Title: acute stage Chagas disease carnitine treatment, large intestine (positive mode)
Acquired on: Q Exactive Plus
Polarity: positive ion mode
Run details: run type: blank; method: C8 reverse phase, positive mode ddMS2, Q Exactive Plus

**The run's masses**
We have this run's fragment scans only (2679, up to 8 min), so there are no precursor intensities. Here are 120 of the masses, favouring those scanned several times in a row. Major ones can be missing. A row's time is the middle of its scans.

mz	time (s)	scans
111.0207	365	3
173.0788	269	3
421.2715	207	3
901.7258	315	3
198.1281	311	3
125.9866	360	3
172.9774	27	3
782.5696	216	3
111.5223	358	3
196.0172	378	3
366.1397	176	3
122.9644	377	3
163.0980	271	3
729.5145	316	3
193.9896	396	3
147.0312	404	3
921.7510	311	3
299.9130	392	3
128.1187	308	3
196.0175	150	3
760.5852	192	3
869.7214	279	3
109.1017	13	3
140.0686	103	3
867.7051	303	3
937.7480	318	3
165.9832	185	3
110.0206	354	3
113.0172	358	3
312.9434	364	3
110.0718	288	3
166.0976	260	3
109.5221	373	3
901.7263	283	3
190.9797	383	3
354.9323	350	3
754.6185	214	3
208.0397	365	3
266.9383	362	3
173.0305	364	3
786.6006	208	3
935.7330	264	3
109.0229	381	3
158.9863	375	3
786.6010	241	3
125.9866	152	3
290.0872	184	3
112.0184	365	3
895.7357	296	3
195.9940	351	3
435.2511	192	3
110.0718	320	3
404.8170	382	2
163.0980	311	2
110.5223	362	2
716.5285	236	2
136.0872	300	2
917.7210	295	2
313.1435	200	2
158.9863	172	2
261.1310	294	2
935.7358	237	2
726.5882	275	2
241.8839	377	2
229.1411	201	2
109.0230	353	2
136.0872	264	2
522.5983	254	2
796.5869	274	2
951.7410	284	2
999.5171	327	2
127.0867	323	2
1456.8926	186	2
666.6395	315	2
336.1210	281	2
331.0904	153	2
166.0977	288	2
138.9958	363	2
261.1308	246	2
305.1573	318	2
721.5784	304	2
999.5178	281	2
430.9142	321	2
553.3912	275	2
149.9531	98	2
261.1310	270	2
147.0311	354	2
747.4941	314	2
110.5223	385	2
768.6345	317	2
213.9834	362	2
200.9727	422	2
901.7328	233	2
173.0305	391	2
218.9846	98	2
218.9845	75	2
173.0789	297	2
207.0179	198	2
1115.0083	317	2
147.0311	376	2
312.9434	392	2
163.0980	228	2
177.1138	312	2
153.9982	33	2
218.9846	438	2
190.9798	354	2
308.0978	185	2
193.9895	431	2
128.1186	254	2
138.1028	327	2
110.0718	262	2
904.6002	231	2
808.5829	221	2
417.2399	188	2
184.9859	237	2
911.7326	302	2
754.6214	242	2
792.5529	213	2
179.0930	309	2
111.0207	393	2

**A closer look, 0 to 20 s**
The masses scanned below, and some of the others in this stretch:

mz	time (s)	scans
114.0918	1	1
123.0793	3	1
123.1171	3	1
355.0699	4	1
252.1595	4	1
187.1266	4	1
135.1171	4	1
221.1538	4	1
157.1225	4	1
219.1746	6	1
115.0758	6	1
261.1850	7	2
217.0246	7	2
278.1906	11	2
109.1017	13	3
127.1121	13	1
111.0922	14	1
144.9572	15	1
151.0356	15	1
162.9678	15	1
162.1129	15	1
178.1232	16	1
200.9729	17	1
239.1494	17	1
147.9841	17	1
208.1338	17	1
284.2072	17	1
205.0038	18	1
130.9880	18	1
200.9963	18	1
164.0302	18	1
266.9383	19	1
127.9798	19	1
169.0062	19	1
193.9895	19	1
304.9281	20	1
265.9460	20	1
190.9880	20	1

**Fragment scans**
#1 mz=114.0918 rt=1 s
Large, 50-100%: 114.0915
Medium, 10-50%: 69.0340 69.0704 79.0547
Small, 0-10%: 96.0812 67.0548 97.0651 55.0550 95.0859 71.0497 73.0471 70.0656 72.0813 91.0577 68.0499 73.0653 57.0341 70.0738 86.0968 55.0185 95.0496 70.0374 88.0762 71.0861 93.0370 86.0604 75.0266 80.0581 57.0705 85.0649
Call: The ion is C6H12NO+. Confidence 1.00.
Assigned peaks:
  114.0915: C6H12NO+ precursor
  97.0651: C6H9O+
  96.0812: C6H10N+
  88.0762: C4H10NO+
  86.0968: C5H12N+
  79.0547: C6H7+
  73.0653: C4H9O+
  72.0813: C4H10N+
  71.0497: C4H7O+
  70.0656: C4H8N+
  69.0704: C5H9+
  69.0340: C4H5O+
  68.0499: C4H6N+
  67.0548: C5H7+
  57.0341: C3H5O+
  55.0550: C4H7+
  55.0185: C3H3O+

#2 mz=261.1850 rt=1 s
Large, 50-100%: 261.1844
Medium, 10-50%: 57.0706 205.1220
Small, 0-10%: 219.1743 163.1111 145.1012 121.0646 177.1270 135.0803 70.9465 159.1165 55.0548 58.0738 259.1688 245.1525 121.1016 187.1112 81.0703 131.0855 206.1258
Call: Likely formula C17H24O2 ([M+H]+, ion C17H25O2+). Confidence 0.94.
Assigned peaks:
  261.1844: C17H25O2+ precursor
  219.1743: C15H23O+
  205.1220: C13H17O2+
  177.1270: C12H17O+
  163.1111: C11H15O+
  145.1012: C11H13+
  135.0803: C9H11O+
  121.0646: C8H9O+
  57.0706: C4H9+

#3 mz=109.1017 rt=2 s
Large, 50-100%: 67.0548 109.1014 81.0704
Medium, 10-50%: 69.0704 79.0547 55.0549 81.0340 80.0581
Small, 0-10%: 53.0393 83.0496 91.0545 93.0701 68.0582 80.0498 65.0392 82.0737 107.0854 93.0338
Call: The ion is C8H13+. Confidence 0.93.
Assigned peaks:
  109.1014: C8H13+ precursor
  93.0701: C7H9+
  81.0704: C6H9+
  79.0547: C6H7+
  69.0704: C5H9+
  67.0548: C5H7+
  65.0392: C5H5+
  55.0549: C4H7+
  53.0393: C4H5+

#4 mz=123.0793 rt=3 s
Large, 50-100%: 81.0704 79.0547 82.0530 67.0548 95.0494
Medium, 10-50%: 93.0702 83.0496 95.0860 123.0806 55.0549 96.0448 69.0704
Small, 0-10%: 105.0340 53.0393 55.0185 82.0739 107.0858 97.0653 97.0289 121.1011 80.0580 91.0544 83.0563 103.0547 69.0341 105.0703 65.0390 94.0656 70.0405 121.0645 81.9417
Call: The ion is C8H11O+. Confidence 0.92.
Assigned peaks:
  123.0806: C8H11O+ precursor
  97.0653: C6H9O+
  95.0860: C7H11+
  95.0494: C6H7O+
  93.0702: C7H9+
  91.0544: C7H7+
  83.0496: C5H7O+
  81.0704: C6H9+
  79.0547: C6H7+
  69.0704: C5H9+
  69.0341: C4H5O+
  67.0548: C5H7+
  55.0549: C4H7+
  55.0185: C3H3O+
  53.0393: C4H5+

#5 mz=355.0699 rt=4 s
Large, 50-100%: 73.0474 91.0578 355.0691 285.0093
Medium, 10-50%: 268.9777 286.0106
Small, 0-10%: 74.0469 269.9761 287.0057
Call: Likely siloxane background ion. Confidence 0.95.

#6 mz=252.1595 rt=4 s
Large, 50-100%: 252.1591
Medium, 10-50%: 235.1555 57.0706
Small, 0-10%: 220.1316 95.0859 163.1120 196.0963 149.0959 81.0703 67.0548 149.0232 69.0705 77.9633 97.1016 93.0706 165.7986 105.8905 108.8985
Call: Likely 2,6-Di-tert-butyl-4-nitrophenol, CC(C)(C)c1cc([N+](=O)[O-])cc(C(C)(C)C)c1O (C14H21NO3, [M+H]+). Confidence 0.75. Likely class: Benzene and substituted derivatives.
Assigned peaks:
  252.1591: C14H22NO3+ precursor
  196.0963: C10H14NO3+ (*c1cc([N+](=O)[O-])cc(C(C)(C)C)c1O)
  163.1120: C11H15O+
  149.0959: C10H13O+
  97.1016: C7H13+
  95.0859: C7H11+
  93.0706: C7H9+
  81.0703: C6H9+
  69.0705: C5H9+
  67.0548: C5H7+
  57.0706: C4H9+ (*C(C)(C)C)
Structure candidates for C14H21NO3 [M+H]+, most likely first:
  2,6-Di-tert-butyl-4-nitrophenol, CC(C)(C)c1cc([N+](=O)[O-])cc(C(C)(C)C)c1O, p=75%
  3,5-ditert-butyl-4-nitrophenol, CC(C)(C)c1cc(O)cc(C(C)(C)C)c1[N+](=O)[O-], p=3%
  none of these, p=22%

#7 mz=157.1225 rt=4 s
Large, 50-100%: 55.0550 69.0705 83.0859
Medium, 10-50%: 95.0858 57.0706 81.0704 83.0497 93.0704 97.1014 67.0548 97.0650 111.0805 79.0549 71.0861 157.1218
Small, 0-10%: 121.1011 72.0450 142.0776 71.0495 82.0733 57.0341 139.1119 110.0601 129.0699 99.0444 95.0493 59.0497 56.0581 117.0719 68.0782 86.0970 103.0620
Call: Likely formula C9H16O2 ([M+H]+, ion C9H17O2+). Confidence 0.95. Likely class: Lactones.
Assigned peaks:
  157.1218: C9H17O2+ precursor
  139.1119: C9H15O+
  121.1011: C9H13+
  111.0805: C7H11O+
  99.0444: C5H7O2+
  97.1014: C7H13+
  97.0650: C6H9O+
  95.0858: C7H11+
  95.0493: C6H7O+
  93.0704: C7H9+
  83.0859: C6H11+
  83.0497: C5H7O+
  81.0704: C6H9+
  79.0549: C6H7+
  71.0861: C5H11+
  71.0495: C4H7O+
  69.0705: C5H9+
  67.0548: C5H7+
  59.0497: C3H7O+
  57.0706: C4H9+
  57.0341: C3H5O+
  55.0550: C4H7+
Structure candidates for C9H16O2 [M+H]+, most likely first:
  Hept-trans-2-en-1-yl acetate, CCCCC=CCOC(C)=O, p=7%
  hex-2-en-1-yl propanoate, CCCC=CCOC(=O)CC, p=6%
  Delta-nonalactone, CCCCC1CCCC(=O)O1, p=4%
  Allyl hexanoate, C=CCOC(=O)CCCCC, p=3%
  none of these, p=80%

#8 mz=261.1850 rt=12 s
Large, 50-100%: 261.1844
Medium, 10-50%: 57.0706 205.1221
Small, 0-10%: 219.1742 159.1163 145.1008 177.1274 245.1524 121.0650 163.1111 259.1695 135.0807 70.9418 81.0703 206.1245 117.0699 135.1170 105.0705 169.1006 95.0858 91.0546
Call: Likely formula C17H24O2 ([M+H]+, ion C17H25O2+). Confidence 0.94.
Assigned peaks:
  261.1844: C17H25O2+ precursor
  219.1742: C15H23O+
  205.1221: C13H17O2+
  177.1274: C12H17O+
  159.1163: C12H15+
  145.1008: C11H13+
  57.0706: C4H9+

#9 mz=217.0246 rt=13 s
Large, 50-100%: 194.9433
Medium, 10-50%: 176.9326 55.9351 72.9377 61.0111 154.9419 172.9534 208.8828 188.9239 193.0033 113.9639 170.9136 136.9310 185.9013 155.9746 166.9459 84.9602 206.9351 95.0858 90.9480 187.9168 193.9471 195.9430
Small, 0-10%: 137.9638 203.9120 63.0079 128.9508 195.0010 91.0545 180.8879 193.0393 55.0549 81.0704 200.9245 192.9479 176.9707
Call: Likely inorganic or metal-containing ion. Confidence 0.80.

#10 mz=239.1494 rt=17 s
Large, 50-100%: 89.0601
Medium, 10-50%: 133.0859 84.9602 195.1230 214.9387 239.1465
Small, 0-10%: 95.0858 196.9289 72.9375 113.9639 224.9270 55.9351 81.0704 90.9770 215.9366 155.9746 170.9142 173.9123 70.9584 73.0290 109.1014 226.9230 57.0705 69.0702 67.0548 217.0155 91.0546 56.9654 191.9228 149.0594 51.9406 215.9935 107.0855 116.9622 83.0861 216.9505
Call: [M+H]+ of C10H22O6; a weak lead is pentaethylene glycol, OCCOCCOCCOCCOCCO or something close to it. Confidence 0.58.
Assigned peaks:
  195.1230: C8H19O5+
  133.0859: C6H13O3+
  109.1014: C8H13+
  95.0858: C7H11+
  91.0546: C7H7+
  89.0601: C4H9O2+
  81.0704: C6H9+
  73.0290: C3H5O2+
  69.0702: C5H9+
  67.0548: C5H7+
  57.0705: C4H9+
Structure candidates for C10H22O6 [M+H]+, most likely first:
  pentaethylene glycol, OCCOCCOCCOCCOCCO, p=43%
  none of these, p=57%

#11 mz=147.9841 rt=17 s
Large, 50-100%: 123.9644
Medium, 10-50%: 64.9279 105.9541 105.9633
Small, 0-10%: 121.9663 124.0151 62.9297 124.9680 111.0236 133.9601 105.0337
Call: Likely inorganic or metal-containing ion. Confidence 0.80.

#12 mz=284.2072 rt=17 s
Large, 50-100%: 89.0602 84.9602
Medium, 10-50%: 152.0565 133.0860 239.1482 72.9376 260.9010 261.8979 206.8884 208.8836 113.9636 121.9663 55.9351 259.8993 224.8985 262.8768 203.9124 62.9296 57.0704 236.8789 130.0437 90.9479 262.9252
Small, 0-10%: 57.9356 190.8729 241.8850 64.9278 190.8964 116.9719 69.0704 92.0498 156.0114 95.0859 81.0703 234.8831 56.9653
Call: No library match. Formula: undetermined. Fragments with one fitting formula: 81.0703 C6H9+, 69.0704 C5H9+, 57.0704 C4H9+.

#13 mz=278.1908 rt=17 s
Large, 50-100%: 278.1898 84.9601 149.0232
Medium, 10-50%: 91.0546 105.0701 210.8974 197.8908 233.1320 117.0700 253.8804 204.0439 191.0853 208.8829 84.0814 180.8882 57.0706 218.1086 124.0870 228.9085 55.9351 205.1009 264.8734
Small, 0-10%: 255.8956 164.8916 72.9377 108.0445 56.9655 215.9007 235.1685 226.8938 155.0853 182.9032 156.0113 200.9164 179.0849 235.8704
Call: The ion is C20H24N+.

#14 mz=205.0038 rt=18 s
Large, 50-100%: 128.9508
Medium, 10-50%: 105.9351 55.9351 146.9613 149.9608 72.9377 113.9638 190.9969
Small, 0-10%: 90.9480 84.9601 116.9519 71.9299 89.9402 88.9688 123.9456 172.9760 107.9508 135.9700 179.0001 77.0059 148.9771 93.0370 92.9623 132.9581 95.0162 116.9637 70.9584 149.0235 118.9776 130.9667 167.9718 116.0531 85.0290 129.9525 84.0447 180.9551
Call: Likely inorganic or metal-containing ion. Confidence 0.80.

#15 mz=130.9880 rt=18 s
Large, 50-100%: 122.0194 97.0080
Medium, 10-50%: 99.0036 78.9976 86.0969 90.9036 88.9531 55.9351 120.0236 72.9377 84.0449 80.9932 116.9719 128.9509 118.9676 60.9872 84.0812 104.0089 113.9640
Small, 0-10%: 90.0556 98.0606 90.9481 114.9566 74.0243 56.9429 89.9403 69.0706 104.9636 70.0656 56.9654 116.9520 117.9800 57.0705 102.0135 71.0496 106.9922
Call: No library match. Formula: undetermined.

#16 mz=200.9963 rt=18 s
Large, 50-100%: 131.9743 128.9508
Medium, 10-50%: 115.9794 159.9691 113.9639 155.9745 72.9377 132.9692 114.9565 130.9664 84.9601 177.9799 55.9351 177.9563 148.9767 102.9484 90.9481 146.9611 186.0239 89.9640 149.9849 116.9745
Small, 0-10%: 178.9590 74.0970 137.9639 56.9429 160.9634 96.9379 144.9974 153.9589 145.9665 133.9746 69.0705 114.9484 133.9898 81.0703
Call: Likely inorganic or metal-containing ion. Confidence 0.80.

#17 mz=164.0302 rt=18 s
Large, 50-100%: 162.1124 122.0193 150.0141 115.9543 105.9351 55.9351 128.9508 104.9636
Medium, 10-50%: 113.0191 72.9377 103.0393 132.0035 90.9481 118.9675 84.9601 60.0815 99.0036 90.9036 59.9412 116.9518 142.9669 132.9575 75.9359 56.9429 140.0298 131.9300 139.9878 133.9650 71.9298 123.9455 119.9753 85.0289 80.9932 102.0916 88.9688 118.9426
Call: Likely inorganic or metal-containing ion. Confidence 0.65.

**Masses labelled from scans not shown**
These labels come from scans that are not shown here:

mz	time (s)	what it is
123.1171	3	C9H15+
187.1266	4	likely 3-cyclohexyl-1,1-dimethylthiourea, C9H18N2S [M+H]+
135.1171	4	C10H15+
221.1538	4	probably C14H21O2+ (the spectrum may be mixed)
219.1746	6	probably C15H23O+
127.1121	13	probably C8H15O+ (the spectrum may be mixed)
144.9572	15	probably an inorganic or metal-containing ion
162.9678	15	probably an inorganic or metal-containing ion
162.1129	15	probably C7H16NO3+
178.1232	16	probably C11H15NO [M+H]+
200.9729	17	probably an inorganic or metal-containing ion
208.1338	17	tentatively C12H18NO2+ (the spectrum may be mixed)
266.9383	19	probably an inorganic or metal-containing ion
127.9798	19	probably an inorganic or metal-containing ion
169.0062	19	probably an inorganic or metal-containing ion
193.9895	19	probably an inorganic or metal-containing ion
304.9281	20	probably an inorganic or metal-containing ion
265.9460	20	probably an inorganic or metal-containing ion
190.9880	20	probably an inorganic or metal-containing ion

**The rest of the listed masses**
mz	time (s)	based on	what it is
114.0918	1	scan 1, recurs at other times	C6H12NO+ (perhaps background, or a peak's tail)
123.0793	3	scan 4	C8H11O+
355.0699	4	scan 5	probably a siloxane background ion
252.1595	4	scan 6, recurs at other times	likely 2,6-Di-tert-butyl-4-nitrophenol, C14H21NO3 [M+H]+, usually a lab contaminant (perhaps background, or a peak's tail)
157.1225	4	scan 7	probably C9H16O2 [M+H]+
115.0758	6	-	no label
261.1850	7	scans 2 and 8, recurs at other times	probably C17H24O2 [M+H]+ (perhaps background, or a peak's tail)
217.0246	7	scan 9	probably an inorganic or metal-containing ion
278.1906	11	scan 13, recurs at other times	probably C20H24N+ (perhaps background, or a peak's tail)
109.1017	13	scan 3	C8H13+
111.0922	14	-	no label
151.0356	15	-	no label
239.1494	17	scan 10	tentatively pentaethylene glycol or an isomer, C10H22O6 [M+H]+, usually a lab contaminant
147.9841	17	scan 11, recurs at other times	probably an inorganic or metal-containing ion (perhaps background, or a peak's tail)
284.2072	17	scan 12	no label
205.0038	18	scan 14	probably an inorganic or metal-containing ion
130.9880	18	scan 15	no label
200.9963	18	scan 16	probably an inorganic or metal-containing ion
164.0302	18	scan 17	probably an inorganic or metal-containing ion